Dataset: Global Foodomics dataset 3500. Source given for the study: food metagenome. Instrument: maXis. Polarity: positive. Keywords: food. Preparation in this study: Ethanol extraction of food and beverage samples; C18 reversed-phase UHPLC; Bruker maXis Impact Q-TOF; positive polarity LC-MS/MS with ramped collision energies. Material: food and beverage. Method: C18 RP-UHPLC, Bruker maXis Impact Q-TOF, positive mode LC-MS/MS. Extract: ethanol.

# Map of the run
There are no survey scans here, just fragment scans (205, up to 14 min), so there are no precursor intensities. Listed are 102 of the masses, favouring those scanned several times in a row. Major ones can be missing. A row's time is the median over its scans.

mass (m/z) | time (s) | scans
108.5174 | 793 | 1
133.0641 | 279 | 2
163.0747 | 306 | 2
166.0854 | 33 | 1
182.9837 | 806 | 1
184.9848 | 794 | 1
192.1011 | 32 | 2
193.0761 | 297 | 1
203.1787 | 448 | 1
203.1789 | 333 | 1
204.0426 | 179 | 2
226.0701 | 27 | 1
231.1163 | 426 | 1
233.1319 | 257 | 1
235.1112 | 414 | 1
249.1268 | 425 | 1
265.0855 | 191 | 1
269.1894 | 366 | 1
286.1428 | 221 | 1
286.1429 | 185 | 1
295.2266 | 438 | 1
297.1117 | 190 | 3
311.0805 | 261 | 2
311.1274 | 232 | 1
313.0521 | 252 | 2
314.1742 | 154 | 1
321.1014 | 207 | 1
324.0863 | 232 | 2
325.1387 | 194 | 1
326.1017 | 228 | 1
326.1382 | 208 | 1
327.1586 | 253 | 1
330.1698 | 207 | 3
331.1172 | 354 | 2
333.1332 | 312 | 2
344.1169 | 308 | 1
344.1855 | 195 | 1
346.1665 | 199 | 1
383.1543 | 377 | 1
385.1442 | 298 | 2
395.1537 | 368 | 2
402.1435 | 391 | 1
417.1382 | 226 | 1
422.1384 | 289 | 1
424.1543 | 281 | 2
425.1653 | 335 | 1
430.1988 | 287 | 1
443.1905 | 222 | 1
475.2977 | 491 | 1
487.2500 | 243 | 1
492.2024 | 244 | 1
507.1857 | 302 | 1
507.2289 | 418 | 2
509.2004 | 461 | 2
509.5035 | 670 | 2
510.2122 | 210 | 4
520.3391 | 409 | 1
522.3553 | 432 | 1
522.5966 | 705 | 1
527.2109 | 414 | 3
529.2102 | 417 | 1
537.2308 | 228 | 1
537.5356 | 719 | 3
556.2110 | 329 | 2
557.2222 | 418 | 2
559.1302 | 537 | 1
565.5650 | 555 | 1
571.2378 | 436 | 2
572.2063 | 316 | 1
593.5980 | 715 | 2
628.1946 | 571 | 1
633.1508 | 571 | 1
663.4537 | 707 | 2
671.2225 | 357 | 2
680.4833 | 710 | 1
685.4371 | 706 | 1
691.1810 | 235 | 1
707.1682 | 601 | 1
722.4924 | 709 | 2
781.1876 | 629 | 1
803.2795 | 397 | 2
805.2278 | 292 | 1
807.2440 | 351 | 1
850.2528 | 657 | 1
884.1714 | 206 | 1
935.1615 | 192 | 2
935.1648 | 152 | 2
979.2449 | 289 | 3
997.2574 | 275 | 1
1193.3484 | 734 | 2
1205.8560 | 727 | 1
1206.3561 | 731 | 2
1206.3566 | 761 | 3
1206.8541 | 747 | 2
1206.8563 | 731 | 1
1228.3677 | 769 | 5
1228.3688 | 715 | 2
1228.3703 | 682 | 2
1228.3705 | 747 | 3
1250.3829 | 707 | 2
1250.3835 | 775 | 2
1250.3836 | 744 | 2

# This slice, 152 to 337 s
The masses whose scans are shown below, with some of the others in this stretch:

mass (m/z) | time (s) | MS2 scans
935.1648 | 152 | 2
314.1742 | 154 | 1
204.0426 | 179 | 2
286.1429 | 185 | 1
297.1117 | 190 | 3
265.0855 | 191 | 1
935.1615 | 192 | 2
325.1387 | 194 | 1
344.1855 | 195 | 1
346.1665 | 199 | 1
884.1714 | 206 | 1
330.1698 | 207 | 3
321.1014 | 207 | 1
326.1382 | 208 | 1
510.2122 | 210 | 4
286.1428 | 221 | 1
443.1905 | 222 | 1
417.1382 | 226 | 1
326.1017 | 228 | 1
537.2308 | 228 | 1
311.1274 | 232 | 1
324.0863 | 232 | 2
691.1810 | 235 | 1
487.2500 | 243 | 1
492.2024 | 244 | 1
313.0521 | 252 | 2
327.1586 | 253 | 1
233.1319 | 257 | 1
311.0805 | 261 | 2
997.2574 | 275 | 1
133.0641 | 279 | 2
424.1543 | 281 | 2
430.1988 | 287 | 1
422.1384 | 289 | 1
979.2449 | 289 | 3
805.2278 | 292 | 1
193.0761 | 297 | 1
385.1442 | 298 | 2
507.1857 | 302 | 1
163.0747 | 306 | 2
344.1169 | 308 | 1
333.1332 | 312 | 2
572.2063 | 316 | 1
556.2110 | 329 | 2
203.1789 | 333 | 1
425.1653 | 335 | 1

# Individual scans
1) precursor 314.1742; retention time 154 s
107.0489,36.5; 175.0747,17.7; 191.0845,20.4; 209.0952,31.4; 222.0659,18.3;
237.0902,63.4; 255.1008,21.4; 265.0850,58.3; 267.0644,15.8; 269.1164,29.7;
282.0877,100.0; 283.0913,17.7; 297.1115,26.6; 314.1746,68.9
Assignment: The ion is C19H24NO3+.

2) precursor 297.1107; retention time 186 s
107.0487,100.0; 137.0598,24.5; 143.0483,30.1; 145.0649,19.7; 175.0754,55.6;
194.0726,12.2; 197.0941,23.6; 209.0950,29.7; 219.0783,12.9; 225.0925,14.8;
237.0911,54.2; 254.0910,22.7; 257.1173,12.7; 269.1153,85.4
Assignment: Ion C18H17O4+, likely [M+H]+ of C18H16O4; structure open.
Possible structures for C18H16O4 [M+H]+ (probability): 4-Ethyl-7-hydroxy-3-(p-methoxyphenyl)coumarin, CCc1c(-c2ccc(OC)cc2)c(=O)oc2cc(O)ccc12, p=0.34; COc1ccc(-c2cc(O)c3c(C)oc(C)c3c(=O)c2)cc1, p=0.07; something else, p=0.59
Annotated peaks: m/z 107.0487 C7H7O+; m/z 137.0598 C8H9O2+; m/z 143.0483 C10H7O+; m/z 145.0649 C10H9O+; m/z 175.0754 C11H11O2+; m/z 194.0726 C14H10O+•; m/z 197.0941 C14H13O+; m/z 209.0950 C15H13O+ (loss of C3H4O3); m/z 219.0783 C16H11O+ (loss of C2H6O3); m/z 237.0911 C16H13O2+ (loss of C2H4O2); m/z 254.0910 C16H14O3+•; m/z 269.1153 C17H17O3+ (loss of CO)

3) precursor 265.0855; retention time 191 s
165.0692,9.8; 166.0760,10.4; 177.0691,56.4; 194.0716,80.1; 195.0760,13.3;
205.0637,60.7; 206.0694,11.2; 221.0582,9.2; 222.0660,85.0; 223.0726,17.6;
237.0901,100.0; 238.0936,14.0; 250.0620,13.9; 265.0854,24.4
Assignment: The ion is C17H13O3+.
Annotated peaks: m/z 165.0692 C13H9+; m/z 166.0760 C13H10+•; m/z 177.0691 C14H9+ (loss of C3H4O3); m/z 194.0716 C14H10O+•; m/z 205.0637 C15H9O+ (loss of C2H4O2); m/z 221.0582 C15H9O2+ (loss of C2H4O); m/z 222.0660 C15H10O2+•; m/z 237.0901 C16H13O2+ (loss of CO); m/z 250.0620 C16H10O3+•; m/z 265.0854 C17H13O3+ (precursor)

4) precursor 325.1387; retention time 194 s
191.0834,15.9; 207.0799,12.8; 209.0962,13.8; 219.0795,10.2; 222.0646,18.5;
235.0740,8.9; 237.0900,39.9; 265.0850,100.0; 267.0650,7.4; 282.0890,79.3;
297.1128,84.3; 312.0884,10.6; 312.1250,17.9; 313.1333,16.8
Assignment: Likely calcium adduct ion: CaC15H27NO2S+.

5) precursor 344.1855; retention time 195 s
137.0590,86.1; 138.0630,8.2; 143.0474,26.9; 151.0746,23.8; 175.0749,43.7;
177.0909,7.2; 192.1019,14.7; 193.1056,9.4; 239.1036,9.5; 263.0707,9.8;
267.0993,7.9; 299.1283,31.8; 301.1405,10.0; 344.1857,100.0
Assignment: Ion C20H26NO4+, likely [M]+ of C20H26NO4; structure open. Class: Isoquinolines and derivatives.
Possible structures for C20H26NO4 [M]+ (probability): COc1cc(CC2c3cc(O)c(OC)cc3CC[N+]2(C)C)ccc1O, p=0.06; Tembetarine, COc1ccc(CC2c3cc(O)c(OC)cc3CC[N+]2(C)C)cc1O, p=0.05; COc1ccc(CC2c3cc(OC)c(O)cc3CC[N+]2(C)C)cc1O, p=0.04; something else, p=0.85
Annotated peaks: m/z 137.0590 C8H9O2+; m/z 151.0746 C9H11O2+; m/z 175.0749 C11H11O2+; m/z 177.0909 C11H13O2+; m/z 192.1019 C11H14NO2+; m/z 267.0993 C17H15O3+; m/z 299.1283 C18H19O4+ (loss of C2H7N); m/z 301.1405 C18H21O4+ (loss of C2H5N); m/z 344.1857 C20H26NO4+ (precursor)

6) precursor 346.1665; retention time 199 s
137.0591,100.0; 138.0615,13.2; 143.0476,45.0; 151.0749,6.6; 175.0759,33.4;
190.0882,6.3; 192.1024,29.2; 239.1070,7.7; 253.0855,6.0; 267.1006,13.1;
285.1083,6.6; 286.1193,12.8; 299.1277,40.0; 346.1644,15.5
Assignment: Ion C19H24NO5+, likely [M+H]+ of C19H23NO5; structure open. Class: Isoquinolines and derivatives.
Possible structures for C19H23NO5 [M+H]+ (probability): Reticuline N-oxide, COc1ccc(CC2c3cc(O)c(OC)cc3CC[N+]2(C)[O-])cc1O, p=0.17; COc1cc(CC2c3cc(O)c(OC)cc3CC[N+]2(C)[O-])ccc1O (in silico), p=0.03; something else, p=0.80
Annotated peaks: m/z 137.0591 C8H9O2+; m/z 143.0476 C10H7O+; m/z 151.0749 C9H11O2+; m/z 175.0759 C11H11O2+; m/z 192.1024 C11H14NO2+; m/z 239.1070 C16H15O2+; m/z 253.0855 C16H13O3+; m/z 267.1006 C17H15O3+; m/z 286.1193 C17H18O4+•; m/z 299.1277 C18H19O4+ (loss of CH5NO); m/z 346.1644 C19H24NO5+ (precursor)

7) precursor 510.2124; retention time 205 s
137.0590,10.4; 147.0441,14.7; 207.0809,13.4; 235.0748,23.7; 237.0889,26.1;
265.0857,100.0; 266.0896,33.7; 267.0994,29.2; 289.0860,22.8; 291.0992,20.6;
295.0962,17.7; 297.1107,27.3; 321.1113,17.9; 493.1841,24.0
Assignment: Precursor loses NH3 to 493.1841. Formula: undetermined. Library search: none.

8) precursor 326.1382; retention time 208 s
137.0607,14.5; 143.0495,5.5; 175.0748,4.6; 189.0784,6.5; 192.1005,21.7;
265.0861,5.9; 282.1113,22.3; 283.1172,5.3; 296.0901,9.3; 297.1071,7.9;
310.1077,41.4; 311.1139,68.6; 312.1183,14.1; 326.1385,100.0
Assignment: The ion is C19H20NO4+.
Annotated peaks: m/z 143.0495 C10H7O+; m/z 175.0748 C11H11O2+; m/z 192.1005 C11H14NO2+; m/z 265.0861 C17H13O3+ (loss of C2H7NO); m/z 282.1113 C17H16NO3+ (loss of C2H4O); m/z 296.0901 C17H14NO4+ (loss of C2H6); m/z 310.1077 C18H16NO4+ (loss of CH4); m/z 311.1139 C18H17NO4+•; m/z 326.1385 C19H20NO4+ (precursor)

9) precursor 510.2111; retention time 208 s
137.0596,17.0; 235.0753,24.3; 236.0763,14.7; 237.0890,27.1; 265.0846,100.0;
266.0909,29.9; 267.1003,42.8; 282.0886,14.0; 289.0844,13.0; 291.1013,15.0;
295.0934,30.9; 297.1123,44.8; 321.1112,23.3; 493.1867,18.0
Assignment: Candidate ion formulas, none certain: C20H36N3O10S+ 0.30. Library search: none.

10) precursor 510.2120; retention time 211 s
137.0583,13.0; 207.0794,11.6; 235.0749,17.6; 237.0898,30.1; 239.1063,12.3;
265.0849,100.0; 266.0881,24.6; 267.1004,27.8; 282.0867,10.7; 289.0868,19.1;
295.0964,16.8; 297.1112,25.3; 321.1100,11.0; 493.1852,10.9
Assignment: Precursor loses NH3 to 493.1852. Candidate ion formulas, none certain: C28H32NO8+ 0.48. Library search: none.

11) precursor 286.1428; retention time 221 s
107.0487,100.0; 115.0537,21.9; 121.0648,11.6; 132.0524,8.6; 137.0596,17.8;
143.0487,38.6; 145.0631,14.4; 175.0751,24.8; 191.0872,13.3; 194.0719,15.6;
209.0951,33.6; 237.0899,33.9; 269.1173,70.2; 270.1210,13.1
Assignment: C17H19NO3, [M+H]+: Coclaurine or an isomer (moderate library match). COc1cc2c(cc1O)C(Cc1ccc(O)cc1)NCC2.
Annotated peaks: m/z 107.0487 C7H7O+; m/z 115.0537 C9H7+; m/z 121.0648 C8H9O+; m/z 137.0596 C8H9O2+; m/z 143.0487 C10H7O+; m/z 145.0631 C10H9O+; m/z 175.0751 C11H11O2+; m/z 194.0719 C14H10O+•; m/z 209.0951 C15H13O+ (loss of C2H7NO2); m/z 237.0899 C16H13O2+; m/z 269.1173 C17H17O3+ (loss of NH3)

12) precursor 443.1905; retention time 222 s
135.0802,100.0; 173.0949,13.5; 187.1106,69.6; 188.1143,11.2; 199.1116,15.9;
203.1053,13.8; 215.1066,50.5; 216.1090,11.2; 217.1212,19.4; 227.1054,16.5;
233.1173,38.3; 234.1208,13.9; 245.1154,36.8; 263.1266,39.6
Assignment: Ion C21H31O10+, likely [M+H]+ of C21H30O10; structure open. Class: Prenol lipids.
Possible structures for C21H30O10 [M+H]+ (probability): CC(C=CC1(O)C(C)=CC(=O)CC1(C)COC1OC(CO)C(O)C(O)C1O)=CC(=O)O, p=0.08; CC(C=CC1(O)C(COC2OC(CO)C(O)C(O)C2O)=CC(=O)CC1(C)C)=CC(=O)O, p=0.05; something else, p=0.87
Annotated peaks: m/z 135.0802 C9H11O+; m/z 173.0949 C12H13O+; m/z 187.1106 C13H15O+; m/z 199.1116 C14H15O+; m/z 203.1053 C13H15O2+; m/z 215.1066 C14H15O2+; m/z 217.1212 C14H17O2+; m/z 227.1054 C15H15O2+; m/z 233.1173 C14H17O3+; m/z 245.1154 C15H17O3+; m/z 263.1266 C15H19O4+

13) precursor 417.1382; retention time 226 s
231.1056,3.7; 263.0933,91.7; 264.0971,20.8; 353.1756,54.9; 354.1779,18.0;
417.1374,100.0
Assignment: Candidate ion formulas, none certain: C22H26ClN2O2S+ 0.15. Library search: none.

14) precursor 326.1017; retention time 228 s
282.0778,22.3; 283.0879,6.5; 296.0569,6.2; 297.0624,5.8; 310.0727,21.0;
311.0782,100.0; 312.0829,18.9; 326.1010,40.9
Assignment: Ion C18H16NO5+, likely [M+H]+ of C18H15NO5; structure open.
Annotated peaks: m/z 311.0782 C17H13NO5+•; m/z 326.1010 C18H16NO5+ (precursor)

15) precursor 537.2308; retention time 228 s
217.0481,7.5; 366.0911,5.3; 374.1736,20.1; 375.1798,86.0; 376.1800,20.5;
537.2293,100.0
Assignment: Ion C25H38NaO11+, likely [M+Na]+ of C25H38O11; structure open. Class: Organooxygen compounds.
Annotated peaks: m/z 375.1798 C21H27O6+; m/z 537.2293 C25H38NaO11+ (precursor)

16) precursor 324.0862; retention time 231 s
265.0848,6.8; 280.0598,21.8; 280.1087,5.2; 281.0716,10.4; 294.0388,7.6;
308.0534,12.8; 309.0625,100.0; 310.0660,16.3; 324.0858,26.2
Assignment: Ion C18H14NO5+, likely [M+H]+ of C18H13NO5; structure open.
Annotated peaks: m/z 265.0848 C17H13O3+ (loss of CHNO2); m/z 280.0598 C16H10NO4+ (loss of C2H4O); m/z 308.0534 C17H10NO5+ (loss of CH4); m/z 309.0625 C17H11NO5+•; m/z 324.0858 C18H14NO5+ (precursor)

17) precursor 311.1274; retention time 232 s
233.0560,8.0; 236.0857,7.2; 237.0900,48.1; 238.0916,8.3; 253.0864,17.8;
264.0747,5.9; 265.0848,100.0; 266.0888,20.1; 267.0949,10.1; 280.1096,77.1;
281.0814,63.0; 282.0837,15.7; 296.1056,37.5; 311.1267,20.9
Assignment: The ion is C19H19O4+.
Annotated peaks: m/z 237.0900 C16H13O2+ (loss of C3H6O2); m/z 253.0864 C16H13O3+ (loss of C3H6O); m/z 265.0848 C17H13O3+ (loss of C2H6O); m/z 280.1096 C18H16O3+•; m/z 281.0814 C17H13O4+ (loss of C2H6); m/z 296.1056 C18H16O4+•; m/z 311.1267 C19H19O4+ (precursor)

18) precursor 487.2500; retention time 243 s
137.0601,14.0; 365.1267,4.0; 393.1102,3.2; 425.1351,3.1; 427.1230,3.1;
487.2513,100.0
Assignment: Ion C23H36N4NaO6+, likely [M+Na]+ of C23H36N4O6; structure open. Another ion of the same compound would help confirm this.
Annotated peaks: m/z 137.0601 C8H9O2+; m/z 487.2513 C23H36N4NaO6+ (precursor)

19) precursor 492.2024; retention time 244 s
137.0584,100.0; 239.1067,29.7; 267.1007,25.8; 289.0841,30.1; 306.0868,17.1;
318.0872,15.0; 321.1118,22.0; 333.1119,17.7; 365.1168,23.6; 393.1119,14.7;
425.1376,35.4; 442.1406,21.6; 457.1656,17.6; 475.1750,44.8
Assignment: Best ion formula, uncertain: C28H30NO7+.
Annotated peaks: m/z 137.0584 C8H9O2+; m/z 239.1067 C16H15O2+; m/z 267.1007 C17H15O3+; m/z 289.0841 C19H13O3+; m/z 306.0868 C19H14O4+•; m/z 318.0872 C20H14O4+•; m/z 321.1118 C20H17O4+; m/z 333.1119 C21H17O4+; m/z 365.1168 C25H17O3+; m/z 393.1119 C26H17O4+; m/z 425.1376 C27H21O5+; m/z 442.1406 C27H22O6+•; m/z 457.1656 C28H25O6+ (loss of H2O + NH3); m/z 475.1750 C28H27O7+ (loss of NH3)

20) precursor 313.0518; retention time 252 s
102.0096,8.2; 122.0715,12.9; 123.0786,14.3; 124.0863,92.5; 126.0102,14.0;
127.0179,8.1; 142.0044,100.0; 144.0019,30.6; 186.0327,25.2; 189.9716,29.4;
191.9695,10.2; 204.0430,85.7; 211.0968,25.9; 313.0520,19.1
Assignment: [M+H]+ of C12H13ClN4O2S; best candidate, uncertain: Cc1cc(C)nc(NS(=O)(=O)c2ccc(N)c(Cl)c2)n1.
Possible structures for C12H13ClN4O2S [M+H]+ (probability): Cc1cc(C)nc(NS(=O)(=O)c2ccc(N)c(Cl)c2)n1, p=0.65; Cc1cc(C)nc(NS(=O)(=O)c2ccc(N)cc2Cl)n1, p=0.05; something else, p=0.30
Annotated peaks: m/z 102.0096 C4H5ClN+; m/z 122.0715 C6H8N3+; m/z 123.0786 C6H9N3+•; m/z 124.0863 C6H10N3+; m/z 126.0102 C6H5ClN+; m/z 142.0044 C6H5ClNO+; m/z 186.0327 C6H8N3O2S+; m/z 189.9716 C6H5ClNO2S+; m/z 204.0430 C11H9ClN2+•; m/z 211.0968 C12H11N4+; m/z 313.0520 C12H14ClN4O2S+ (precursor)

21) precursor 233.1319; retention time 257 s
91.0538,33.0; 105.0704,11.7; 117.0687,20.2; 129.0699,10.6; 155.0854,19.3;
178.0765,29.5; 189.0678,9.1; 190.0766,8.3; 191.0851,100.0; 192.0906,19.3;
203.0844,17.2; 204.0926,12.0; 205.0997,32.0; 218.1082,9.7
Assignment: The ion is C18H17+.
Possible structures (probability): C=CC=C1c2ccccc2CCc2ccccc21 as [M+H]+, p=0.11; OCCC=C1c2ccccc2CCc2ccccc21 as [M+H-H2O]+, p=0.03; something else, p=0.86
Annotated peaks: m/z 91.0538 C7H7+; m/z 105.0704 C8H9+; m/z 117.0687 C9H9+; m/z 129.0699 C10H9+; m/z 155.0854 C12H11+ (loss of C6H6); m/z 178.0765 C14H10+•; m/z 191.0851 C15H11+ (loss of C3H6); m/z 203.0844 C16H11+ (loss of C2H6); m/z 204.0926 C16H12+•; m/z 205.0997 C16H13+ (loss of C2H4)

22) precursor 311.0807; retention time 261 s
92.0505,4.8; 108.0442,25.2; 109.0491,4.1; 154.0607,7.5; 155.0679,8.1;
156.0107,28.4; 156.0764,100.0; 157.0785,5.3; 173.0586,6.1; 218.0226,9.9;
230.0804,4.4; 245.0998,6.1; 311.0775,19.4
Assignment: [M+H]+ of C12H14N4O4S, probably Sulfadimethoxine, COc1cc(NS(=O)(=O)c2ccc(N)cc2)nc(OC)n1. Class: Benzene and substituted derivatives.
Possible structures for C12H14N4O4S [M+H]+ (probability): Sulfadimethoxine, COc1cc(NS(=O)(=O)c2ccc(N)cc2)nc(OC)n1, p=0.78; sulphamoprine, COc1cc(OC)nc(NS(=O)(=O)c2ccc(N)cc2)n1, p=0.09; Sulfadoxine, COc1ncnc(NS(=O)(=O)c2ccc(N)cc2)c1OC, p=0.05; something else, p=0.08
Annotated peaks: m/z 108.0442 C6H6NO+; m/z 154.0607 C6H8N3O2+; m/z 156.0107 C6H6NO2S+; m/z 156.0764 C6H10N3O2+; m/z 218.0226 C6H8N3O4S+ (loss of C6H7N); m/z 311.0775 C12H15N4O4S+ (precursor)

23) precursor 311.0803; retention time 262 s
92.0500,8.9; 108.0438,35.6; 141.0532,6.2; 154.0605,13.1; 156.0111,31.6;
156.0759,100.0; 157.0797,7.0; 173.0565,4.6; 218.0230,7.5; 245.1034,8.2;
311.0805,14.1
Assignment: [M+H]+ of C12H14N4O4S, probably Sulfadimethoxine, COc1cc(NS(=O)(=O)c2ccc(N)cc2)nc(OC)n1.
Possible structures for C12H14N4O4S [M+H]+ (probability): Sulfadimethoxine, COc1cc(NS(=O)(=O)c2ccc(N)cc2)nc(OC)n1, p=0.79; sulphamoprine, COc1cc(OC)nc(NS(=O)(=O)c2ccc(N)cc2)n1, p=0.09; Sulfadoxine, COc1ncnc(NS(=O)(=O)c2ccc(N)cc2)c1OC, p=0.05; something else, p=0.07
Annotated peaks: m/z 92.0500 C6H6N+; m/z 108.0438 C6H6NO+; m/z 141.0532 C7H9O3+; m/z 154.0605 C6H8N3O2+; m/z 156.0111 C6H6NO2S+; m/z 156.0759 C6H10N3O2+; m/z 218.0230 C6H8N3O4S+ (loss of C6H7N); m/z 245.1034 C12H13N4O2+ (loss of H2O2S); m/z 311.0805 C12H15N4O4S+ (precursor)

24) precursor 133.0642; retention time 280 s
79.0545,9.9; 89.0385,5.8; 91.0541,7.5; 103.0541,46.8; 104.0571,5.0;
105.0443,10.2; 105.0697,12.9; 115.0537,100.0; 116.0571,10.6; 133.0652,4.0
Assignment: The ion is C9H9O+.
Possible structures for C9H8O [M+H]+ (probability): 2H-1-Benzopyran, C1=Cc2ccccc2OC1, p=0.17; 4-prop-2-ynylphenol, C#CCc1ccc(O)cc1, p=0.08; something else, p=0.75
Annotated peaks: m/z 79.0545 C6H7+ (loss of C3H2O); m/z 89.0385 C7H5+ (loss of C2H4O); m/z 91.0541 C7H7+ (loss of C2H2O); m/z 103.0541 C8H7+ (loss of CH2O); m/z 105.0697 C8H9+ (loss of CO); m/z 115.0537 C9H7+ (loss of H2O); m/z 133.0652 C9H9O+ (precursor)

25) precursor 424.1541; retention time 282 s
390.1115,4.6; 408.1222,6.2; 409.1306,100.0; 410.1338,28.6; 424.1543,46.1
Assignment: Candidate ion formulas, none certain: C19H26N3O6S+ 0.14. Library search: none.

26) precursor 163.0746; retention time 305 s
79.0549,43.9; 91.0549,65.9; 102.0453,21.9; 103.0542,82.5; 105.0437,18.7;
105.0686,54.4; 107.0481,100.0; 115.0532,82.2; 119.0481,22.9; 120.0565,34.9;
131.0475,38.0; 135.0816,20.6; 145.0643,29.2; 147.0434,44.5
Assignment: Ion C10H11O2+, likely [M+H]+ of C10H10O2; structure open.
Possible structures for C10H10O2 [M+H]+ (probability): 2-methoxycinnamaldehyde, COc1ccccc1C=CC=O, p=0.13; something else, p=0.87
Annotated peaks: m/z 79.0549 C6H7+ (loss of C4H4O2); m/z 91.0549 C7H7+ (loss of C3H4O2); m/z 102.0453 C8H6+•; m/z 103.0542 C8H7+ (loss of C2H4O2); m/z 105.0686 C8H9+ (loss of C2H2O2); m/z 107.0481 C7H7O+ (loss of C3H4O); m/z 115.0532 C9H7+ (loss of CH4O2); m/z 119.0481 C8H7O+ (loss of C2H4O); m/z 120.0565 C8H8O+•; m/z 145.0643 C10H9O+ (loss of H2O); m/z 147.0434 C9H7O2+ (loss of CH4)

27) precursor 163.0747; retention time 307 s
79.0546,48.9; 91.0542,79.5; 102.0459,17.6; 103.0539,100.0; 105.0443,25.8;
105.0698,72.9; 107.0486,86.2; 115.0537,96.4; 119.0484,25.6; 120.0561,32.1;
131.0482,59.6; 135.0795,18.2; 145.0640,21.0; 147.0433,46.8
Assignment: Ion C10H11O2+, likely [M+H]+ of C10H10O2; structure open.
Possible structures for C10H10O2 [M+H]+ (probability): 2-methoxycinnamaldehyde, COc1ccccc1C=CC=O, p=0.13; something else, p=0.87
Annotated peaks: m/z 79.0546 C6H7+ (loss of C4H4O2); m/z 91.0542 C7H7+ (loss of C3H4O2); m/z 102.0459 C8H6+•; m/z 103.0539 C8H7+ (loss of C2H4O2); m/z 105.0698 C8H9+ (loss of C2H2O2); m/z 107.0486 C7H7O+ (loss of C3H4O); m/z 115.0537 C9H7+ (loss of CH4O2); m/z 119.0484 C8H7O+ (loss of C2H4O); m/z 120.0561 C8H8O+•; m/z 131.0482 C9H7O+ (loss of CH4O); m/z 135.0795 C9H11O+ (loss of CO); m/z 145.0640 C10H9O+ (loss of H2O); m/z 147.0433 C9H7O2+ (loss of CH4)

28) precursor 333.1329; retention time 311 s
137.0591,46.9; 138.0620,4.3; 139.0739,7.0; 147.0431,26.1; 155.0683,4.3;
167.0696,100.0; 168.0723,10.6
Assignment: The ion is C18H21O6+.
Annotated peaks: m/z 137.0591 C8H9O2+; m/z 139.0739 C8H11O2+; m/z 147.0431 C9H7O2+; m/z 167.0696 C9H11O3+

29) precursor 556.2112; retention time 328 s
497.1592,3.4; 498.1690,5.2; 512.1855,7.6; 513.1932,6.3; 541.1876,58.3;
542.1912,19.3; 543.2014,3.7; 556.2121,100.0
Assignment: Candidate ion formulas, none certain: C36H30NO5+ 0.12. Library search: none.

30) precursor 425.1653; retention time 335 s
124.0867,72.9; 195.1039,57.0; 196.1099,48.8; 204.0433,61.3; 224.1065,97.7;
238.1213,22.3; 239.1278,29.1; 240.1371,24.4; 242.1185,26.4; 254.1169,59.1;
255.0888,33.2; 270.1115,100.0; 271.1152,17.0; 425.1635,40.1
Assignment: Candidate ion formulas, none certain: C18H25N4O8+ 0.09. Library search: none.

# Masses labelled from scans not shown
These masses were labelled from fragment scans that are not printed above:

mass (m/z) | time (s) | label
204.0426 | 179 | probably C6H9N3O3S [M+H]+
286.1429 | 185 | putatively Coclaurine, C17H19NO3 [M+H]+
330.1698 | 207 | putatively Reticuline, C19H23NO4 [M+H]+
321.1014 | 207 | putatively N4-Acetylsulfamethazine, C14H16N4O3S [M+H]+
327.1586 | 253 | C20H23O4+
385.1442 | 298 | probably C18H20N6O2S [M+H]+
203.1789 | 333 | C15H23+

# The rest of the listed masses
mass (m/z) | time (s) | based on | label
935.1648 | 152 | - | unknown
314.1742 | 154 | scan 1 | probably C19H24NO3+
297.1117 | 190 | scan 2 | probably C18H16O4 [M+H]+
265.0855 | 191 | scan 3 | C17H13O3+
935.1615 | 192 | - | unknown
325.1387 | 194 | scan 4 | probably a calcium adduct ion
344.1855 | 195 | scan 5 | probably C20H26NO4 [M]+
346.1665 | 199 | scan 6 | probably C19H23NO5 [M+H]+
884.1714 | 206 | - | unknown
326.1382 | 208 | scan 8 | C19H20NO4+
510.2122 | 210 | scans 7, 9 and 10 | unknown
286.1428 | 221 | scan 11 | tentatively Coclaurine or an isomer, C17H19NO3 [M+H]+
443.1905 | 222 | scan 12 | probably C21H30O10 [M+H]+
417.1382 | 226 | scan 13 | unknown
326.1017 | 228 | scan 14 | probably C18H15NO5 [M+H]+
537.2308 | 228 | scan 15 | probably C25H38O11 [M+Na]+
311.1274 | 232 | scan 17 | C19H19O4+
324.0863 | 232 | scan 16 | probably C18H13NO5 [M+H]+
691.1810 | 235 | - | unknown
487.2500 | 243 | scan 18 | probably C23H36N4O6 [M+Na]+
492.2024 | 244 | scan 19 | tentatively C28H30NO7+
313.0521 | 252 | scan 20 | tentatively Cc1cc(C)nc(NS(=O)(=O)c2ccc(N)c(Cl)c2)n1, C12H13ClN4O2S [M+H]+, often an added standard
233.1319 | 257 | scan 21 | C18H17+
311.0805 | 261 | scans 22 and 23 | likely Sulfadimethoxine, C12H14N4O4S [M+H]+, often an added standard
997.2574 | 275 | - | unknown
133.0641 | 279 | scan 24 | C9H9O+
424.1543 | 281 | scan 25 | unknown
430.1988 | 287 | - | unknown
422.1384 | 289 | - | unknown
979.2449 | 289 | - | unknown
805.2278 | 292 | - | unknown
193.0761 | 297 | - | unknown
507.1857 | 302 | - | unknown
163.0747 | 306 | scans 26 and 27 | probably C10H10O2 [M+H]+
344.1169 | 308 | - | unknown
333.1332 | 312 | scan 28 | C18H21O6+
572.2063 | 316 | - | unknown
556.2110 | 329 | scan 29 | unknown
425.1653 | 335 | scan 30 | unknown